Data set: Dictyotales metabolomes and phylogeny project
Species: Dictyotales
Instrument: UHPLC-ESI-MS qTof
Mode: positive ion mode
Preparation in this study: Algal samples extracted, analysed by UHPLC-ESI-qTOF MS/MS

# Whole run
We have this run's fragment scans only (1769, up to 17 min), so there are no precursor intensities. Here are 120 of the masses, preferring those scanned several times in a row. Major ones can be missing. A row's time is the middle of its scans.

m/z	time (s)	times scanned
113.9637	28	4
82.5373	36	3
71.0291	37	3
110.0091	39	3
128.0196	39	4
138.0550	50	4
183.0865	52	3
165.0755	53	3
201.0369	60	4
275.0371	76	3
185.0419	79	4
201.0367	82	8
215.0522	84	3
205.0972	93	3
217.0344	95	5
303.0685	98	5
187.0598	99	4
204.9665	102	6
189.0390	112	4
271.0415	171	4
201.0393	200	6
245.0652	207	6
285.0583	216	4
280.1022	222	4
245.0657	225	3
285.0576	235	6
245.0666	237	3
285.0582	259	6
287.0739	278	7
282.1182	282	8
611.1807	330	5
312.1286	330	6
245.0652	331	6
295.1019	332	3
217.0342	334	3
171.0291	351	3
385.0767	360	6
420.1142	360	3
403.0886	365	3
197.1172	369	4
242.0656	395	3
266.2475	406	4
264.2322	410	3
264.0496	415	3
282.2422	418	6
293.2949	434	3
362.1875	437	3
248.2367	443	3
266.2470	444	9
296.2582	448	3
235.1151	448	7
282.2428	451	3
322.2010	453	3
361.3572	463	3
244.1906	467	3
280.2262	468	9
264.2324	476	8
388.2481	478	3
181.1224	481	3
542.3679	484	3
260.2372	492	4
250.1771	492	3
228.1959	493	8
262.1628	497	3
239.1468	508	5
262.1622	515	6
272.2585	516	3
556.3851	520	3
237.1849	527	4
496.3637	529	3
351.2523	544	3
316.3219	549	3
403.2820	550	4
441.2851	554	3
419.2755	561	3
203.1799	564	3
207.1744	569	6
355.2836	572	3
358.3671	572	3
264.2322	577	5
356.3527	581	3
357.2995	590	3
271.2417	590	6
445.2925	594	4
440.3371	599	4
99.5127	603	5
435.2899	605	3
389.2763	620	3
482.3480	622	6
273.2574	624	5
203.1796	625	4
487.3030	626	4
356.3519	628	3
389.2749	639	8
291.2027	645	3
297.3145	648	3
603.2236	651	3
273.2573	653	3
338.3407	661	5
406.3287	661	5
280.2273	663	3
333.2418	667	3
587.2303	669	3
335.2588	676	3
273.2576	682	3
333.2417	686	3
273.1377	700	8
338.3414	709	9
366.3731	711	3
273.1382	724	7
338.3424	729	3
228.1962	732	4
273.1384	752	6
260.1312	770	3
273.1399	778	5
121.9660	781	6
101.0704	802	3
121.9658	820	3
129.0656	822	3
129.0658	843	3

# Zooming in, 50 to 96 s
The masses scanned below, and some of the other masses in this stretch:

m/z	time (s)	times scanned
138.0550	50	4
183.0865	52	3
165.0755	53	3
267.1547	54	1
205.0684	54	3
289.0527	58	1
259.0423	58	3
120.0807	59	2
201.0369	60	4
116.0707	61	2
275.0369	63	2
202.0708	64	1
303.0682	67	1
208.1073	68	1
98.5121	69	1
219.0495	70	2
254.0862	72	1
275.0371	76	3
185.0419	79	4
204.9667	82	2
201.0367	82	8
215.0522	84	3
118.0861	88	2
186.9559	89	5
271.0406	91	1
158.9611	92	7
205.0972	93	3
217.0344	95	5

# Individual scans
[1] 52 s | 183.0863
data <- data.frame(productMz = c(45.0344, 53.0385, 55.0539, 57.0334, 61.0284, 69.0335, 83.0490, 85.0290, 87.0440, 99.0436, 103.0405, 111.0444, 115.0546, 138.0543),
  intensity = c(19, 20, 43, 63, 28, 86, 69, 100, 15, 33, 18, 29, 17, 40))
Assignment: C6H15O6+; most likely C6H14O6 as [M+H]+. No structure assigned.
Fragment ions: 53.0385 C4H5+; 55.0539 C4H7+; 57.0334 C3H5O+; 61.0284 C2H5O2+; 69.0335 C4H5O+; 83.0490 C5H7O+; 85.0290 C4H5O2+; 87.0440 C4H7O2+; 99.0436 C5H7O2+; 111.0444 C6H7O2+
Ranked candidates for C6H14O6 [M+H]+: Mannitol, OCC(O)C(O)C(O)C(O)CO 23%; 3-[(1S)-1,2-dihydroxyethoxy]butane-1,2,4-triol, OCC(O)OC(CO)C(O)CO 4%; not listed 73%

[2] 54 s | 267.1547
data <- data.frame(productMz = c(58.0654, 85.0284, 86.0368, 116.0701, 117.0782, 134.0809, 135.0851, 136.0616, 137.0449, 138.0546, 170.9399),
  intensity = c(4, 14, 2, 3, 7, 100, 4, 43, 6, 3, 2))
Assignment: Possibly a dimer of the ion at 134.0809. By mass alone: 134.0809 C5H12NO3+.

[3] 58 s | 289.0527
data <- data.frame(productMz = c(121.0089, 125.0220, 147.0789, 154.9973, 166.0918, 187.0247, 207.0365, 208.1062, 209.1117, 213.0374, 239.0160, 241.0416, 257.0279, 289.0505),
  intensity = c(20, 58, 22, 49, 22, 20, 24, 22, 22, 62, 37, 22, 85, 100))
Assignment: Unknown.

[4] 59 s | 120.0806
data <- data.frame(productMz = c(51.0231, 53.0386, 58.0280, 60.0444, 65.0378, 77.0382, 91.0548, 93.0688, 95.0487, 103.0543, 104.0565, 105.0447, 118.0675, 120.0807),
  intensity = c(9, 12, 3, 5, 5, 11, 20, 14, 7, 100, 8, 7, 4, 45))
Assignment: The ion is C8H10N+.
Fragment ions: 51.0231 C4H3+ loss of C4H7N; 53.0386 C4H5+ loss of C4H5N; 65.0378 C5H5+ loss of C3H5N; 77.0382 C6H5+ loss of C2H5N; 91.0548 C7H7+ loss of CH3N; 93.0688 C7H9+ loss of HCN; 103.0543 C8H7+ loss of NH3; 120.0807 C8H10N+ (precursor)

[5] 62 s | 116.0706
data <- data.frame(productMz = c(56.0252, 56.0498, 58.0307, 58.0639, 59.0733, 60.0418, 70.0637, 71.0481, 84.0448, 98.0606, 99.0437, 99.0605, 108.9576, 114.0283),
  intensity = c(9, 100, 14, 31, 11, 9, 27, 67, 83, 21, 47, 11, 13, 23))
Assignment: C5H10NO2+; most likely C5H9NO2 as [M+H]+. No structure assigned.
Fragment ions: 56.0498 C3H6N+ loss of C2H4O2; 71.0481 C4H7O+ loss of CH3NO; 84.0448 C4H6NO+ loss of CH4O; 98.0606 C5H8NO+ loss of H2O; 99.0437 C5H7O2+ loss of NH3
Ranked candidates for C5H9NO2 [M+H]+: 2-methoxy-3,4-dihydro-2H-pyrrol-5-ol, COC1CCC(O)=N1 5%; methyl (E)-4-aminobut-2-enoate, COC(=O)C=CCN 5%; not listed 90%

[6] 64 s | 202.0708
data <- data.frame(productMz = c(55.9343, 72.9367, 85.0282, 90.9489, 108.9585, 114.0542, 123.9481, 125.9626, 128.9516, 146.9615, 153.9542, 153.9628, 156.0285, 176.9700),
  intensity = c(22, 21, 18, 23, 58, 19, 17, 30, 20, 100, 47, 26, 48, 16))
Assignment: Tentative composition C8H12NO5+. Much of the strong signal is not assigned to this ion.

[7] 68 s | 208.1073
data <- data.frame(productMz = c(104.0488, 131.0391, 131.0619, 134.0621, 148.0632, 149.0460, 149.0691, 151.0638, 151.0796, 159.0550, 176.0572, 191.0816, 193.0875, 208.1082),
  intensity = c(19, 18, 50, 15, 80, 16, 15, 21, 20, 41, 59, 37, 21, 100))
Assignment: Tentative composition C10H14N3O2+.
Fragment ions: 104.0488 C7H6N+; 148.0632 C8H8N2O+•; 149.0460 C8H7NO2+•; 159.0550 C9H7N2O+; 176.0572 C9H8N2O2+•; 191.0816 C10H11N2O2+ loss of NH3; 208.1082 C10H14N3O2+ (precursor)

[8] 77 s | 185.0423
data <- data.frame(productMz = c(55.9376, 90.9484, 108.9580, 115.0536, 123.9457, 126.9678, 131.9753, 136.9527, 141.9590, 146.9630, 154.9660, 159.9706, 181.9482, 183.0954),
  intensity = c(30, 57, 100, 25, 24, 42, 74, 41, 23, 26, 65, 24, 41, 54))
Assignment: By mass alone: 115.0536 C9H7+.

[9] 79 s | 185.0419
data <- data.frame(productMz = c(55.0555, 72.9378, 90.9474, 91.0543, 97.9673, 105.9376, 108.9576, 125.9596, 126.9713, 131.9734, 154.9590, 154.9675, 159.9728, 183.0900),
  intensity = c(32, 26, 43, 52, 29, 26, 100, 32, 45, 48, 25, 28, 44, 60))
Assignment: No annotation.

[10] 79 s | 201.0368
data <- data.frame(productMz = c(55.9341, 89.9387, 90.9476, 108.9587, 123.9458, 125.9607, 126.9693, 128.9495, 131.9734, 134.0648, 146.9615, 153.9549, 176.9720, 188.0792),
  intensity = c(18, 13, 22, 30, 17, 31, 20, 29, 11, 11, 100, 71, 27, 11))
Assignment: Reads as inorganic or metal-containing ion.

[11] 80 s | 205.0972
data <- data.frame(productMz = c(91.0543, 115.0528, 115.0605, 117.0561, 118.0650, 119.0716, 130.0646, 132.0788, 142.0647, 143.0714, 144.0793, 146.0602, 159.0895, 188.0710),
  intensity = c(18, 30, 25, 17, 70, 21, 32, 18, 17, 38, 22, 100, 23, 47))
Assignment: [M+H]+ of C11H12N2O2; best candidate, uncertain: Tryptophan, NC(Cc1c[nH]c2ccccc12)C(=O)O. Class: Indoles and derivatives. A better scan would help confirm this.
Fragment ions: 91.0543 C7H7+; 118.0650 C8H8N+ loss of C3H5NO2; 130.0646 C9H8N+ loss of C2H5NO2; 142.0647 C10H8N+ loss of CH5NO2; 146.0602 C9H8NO+ loss of C2H5NO; 188.0710 C11H10NO2+ loss of NH3
Ranked candidates for C11H12N2O2 [M+H]+: Tryptophan, NC(Cc1c[nH]c2ccccc12)C(=O)O 67%; not listed 33%

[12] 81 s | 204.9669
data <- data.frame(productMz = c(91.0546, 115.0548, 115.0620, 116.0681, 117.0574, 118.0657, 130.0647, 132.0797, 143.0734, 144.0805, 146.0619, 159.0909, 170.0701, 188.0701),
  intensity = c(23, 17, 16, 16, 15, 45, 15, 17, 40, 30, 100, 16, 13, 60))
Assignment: Unassigned.

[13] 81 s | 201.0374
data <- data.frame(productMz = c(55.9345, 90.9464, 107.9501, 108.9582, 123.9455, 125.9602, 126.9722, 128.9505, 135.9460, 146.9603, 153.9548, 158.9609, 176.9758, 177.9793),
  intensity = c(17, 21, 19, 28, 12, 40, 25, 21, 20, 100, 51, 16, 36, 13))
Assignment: Reads as inorganic or metal-containing ion.

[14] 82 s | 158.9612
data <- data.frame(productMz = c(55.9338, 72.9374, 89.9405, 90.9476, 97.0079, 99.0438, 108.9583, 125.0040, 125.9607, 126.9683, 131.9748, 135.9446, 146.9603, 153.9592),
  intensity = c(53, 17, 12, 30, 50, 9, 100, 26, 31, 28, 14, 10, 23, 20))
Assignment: Reads as inorganic or metal-containing ion.

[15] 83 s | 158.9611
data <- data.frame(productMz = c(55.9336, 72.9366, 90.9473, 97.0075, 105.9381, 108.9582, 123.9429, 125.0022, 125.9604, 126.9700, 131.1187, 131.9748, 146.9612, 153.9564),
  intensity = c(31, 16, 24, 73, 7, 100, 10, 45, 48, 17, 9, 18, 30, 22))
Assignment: Reads as inorganic or metal-containing ion.

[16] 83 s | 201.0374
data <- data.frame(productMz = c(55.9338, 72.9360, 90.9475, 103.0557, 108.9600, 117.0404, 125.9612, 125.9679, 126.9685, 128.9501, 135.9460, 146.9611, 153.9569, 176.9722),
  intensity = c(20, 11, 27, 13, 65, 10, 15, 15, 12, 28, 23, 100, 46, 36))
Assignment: Reads as inorganic or metal-containing ion.

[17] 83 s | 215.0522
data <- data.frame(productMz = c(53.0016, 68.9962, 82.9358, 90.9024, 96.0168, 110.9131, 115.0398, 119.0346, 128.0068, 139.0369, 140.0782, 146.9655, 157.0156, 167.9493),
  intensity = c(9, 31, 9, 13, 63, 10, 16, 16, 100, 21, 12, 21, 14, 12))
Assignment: No annotation.

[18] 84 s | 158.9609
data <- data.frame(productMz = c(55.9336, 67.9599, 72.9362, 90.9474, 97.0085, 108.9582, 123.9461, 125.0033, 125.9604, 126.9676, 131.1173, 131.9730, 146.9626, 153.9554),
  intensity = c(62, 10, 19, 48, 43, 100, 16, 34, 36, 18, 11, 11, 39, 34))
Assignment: Reads as inorganic or metal-containing ion.

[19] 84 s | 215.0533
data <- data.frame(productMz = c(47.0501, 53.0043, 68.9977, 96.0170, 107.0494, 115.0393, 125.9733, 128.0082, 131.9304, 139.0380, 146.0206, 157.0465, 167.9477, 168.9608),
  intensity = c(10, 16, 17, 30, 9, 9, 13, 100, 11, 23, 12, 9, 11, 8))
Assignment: By mass alone: 115.0393 C5H7O3+, 107.0494 C7H7O+.

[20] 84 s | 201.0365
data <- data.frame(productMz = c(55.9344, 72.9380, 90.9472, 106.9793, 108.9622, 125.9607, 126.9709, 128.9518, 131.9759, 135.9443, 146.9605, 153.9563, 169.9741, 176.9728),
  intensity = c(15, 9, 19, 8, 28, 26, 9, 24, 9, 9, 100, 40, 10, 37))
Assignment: Reads as inorganic or metal-containing ion.

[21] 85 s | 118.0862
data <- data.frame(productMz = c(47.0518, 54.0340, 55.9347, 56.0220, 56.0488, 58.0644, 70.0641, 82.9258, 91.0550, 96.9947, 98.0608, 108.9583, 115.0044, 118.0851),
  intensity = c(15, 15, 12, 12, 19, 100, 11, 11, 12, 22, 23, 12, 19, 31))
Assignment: The ion is C5H12NO2+.

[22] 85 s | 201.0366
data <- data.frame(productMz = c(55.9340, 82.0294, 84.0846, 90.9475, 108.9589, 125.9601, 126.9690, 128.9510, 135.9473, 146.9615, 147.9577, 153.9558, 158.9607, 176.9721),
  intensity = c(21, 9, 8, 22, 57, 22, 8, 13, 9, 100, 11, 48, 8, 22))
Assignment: Reads as inorganic or metal-containing ion.

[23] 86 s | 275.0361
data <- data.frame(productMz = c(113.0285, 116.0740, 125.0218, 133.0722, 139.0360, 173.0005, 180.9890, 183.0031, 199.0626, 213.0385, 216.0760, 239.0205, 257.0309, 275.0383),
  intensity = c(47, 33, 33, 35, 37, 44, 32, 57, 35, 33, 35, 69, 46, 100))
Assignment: No annotation.

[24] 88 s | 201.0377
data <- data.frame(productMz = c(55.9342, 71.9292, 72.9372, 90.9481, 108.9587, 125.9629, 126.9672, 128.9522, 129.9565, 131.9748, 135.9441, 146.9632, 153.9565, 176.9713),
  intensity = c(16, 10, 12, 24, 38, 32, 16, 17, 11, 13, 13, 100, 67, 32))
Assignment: Reads as inorganic or metal-containing ion.

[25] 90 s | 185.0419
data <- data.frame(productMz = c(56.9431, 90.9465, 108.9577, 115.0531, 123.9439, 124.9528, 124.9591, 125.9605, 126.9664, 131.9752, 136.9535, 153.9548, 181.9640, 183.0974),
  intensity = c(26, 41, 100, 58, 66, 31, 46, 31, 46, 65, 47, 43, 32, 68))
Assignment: By mass alone: 115.0531 C9H7+.

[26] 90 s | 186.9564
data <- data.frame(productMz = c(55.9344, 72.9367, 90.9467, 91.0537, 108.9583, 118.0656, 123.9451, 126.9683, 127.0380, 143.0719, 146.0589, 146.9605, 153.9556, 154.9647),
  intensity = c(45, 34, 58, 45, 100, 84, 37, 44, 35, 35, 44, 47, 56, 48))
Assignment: Reads as inorganic or metal-containing ion.

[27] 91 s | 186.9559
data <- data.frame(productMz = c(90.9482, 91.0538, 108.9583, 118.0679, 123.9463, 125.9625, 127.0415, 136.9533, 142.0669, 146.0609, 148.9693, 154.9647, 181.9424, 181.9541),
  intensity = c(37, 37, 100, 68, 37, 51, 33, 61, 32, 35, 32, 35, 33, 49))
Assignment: Reads as inorganic or metal-containing ion.

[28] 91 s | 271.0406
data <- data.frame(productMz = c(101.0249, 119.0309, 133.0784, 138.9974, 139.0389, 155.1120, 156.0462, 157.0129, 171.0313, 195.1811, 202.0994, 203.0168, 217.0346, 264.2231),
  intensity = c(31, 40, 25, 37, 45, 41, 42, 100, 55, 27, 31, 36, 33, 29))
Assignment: Neutral losses: C5H8O4 to 138.9974. By mass alone: 139.0389 C7H7O3+.

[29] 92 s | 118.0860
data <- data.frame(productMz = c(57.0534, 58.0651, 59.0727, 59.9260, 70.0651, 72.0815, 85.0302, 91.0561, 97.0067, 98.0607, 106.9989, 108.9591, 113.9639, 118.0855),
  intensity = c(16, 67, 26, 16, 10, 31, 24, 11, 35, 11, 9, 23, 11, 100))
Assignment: The ion is C5H12NO2+.

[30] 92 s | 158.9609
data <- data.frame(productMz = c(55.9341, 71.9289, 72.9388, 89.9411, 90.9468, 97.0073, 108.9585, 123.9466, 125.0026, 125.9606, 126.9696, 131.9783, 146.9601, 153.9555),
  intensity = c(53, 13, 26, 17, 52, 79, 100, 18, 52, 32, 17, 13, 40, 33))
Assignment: Reads as inorganic or metal-containing ion.

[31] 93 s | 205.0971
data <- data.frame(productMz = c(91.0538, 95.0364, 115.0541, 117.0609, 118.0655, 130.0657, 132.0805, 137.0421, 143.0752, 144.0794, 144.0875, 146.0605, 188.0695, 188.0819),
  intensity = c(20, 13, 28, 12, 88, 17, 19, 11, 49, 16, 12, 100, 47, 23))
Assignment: [M+H]+ of C11H12N2O2; best candidate, uncertain: Tryptophan, NC(Cc1c[nH]c2ccccc12)C(=O)O. Class: Indoles and derivatives.
Fragment ions: 91.0538 C7H7+; 95.0364 C5H5NO+•; 115.0541 C9H7+ loss of C2H6N2O2; 118.0655 C8H8N+ loss of C3H5NO2; 130.0657 C9H8N+ loss of C2H5NO2; 132.0805 C9H10N+ loss of C2H3NO2; 146.0605 C9H8NO+ loss of C2H5NO; 188.0695 C11H10NO2+ loss of NH3
Ranked candidates for C11H12N2O2 [M+H]+: Tryptophan, NC(Cc1c[nH]c2ccccc12)C(=O)O 58%; not listed 42%

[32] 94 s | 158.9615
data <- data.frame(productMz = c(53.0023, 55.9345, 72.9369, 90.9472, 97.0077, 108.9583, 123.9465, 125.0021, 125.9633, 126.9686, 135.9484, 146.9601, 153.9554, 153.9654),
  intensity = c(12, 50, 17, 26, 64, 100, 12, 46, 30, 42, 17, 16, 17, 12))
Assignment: Reads as salt cluster ion.

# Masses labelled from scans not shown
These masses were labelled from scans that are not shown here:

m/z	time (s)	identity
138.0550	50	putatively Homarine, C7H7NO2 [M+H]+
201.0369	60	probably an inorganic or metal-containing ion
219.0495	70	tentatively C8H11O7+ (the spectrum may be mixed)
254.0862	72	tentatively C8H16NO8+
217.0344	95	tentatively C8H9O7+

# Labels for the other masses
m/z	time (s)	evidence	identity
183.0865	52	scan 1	probably C6H14O6 [M+H]+
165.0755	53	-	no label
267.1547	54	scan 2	no label
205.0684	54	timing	probably [M+Na]+ of the molecule that gives 183.0865 (C6H14O6)
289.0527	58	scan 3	no label
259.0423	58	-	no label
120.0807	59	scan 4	C8H10N+
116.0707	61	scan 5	probably C5H9NO2 [M+H]+
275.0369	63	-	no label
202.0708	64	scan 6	tentatively C8H12NO5+ (the spectrum may be mixed)
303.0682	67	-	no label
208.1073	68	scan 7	tentatively C10H14N3O2+
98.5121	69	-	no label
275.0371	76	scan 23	no label
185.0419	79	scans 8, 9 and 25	no label
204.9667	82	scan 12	no label
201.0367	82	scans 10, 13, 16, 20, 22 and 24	probably an inorganic or metal-containing ion
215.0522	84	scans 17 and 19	no label
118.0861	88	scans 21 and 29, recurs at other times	probably C5H12NO2+ (perhaps background, or a peak's tail)
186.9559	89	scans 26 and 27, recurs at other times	probably an inorganic or metal-containing ion (perhaps background, or a peak's tail)
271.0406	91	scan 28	no label
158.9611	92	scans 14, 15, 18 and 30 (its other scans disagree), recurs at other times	probably an inorganic or metal-containing ion (perhaps background, or a peak's tail)
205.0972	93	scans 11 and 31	tentatively Tryptophan, C11H12N2O2 [M+H]+

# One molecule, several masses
- At 52 s, 2 masses probably come from one molecule, C6H14O6: 183.0865 [M+H]+ and 205.0684 [M+Na]+.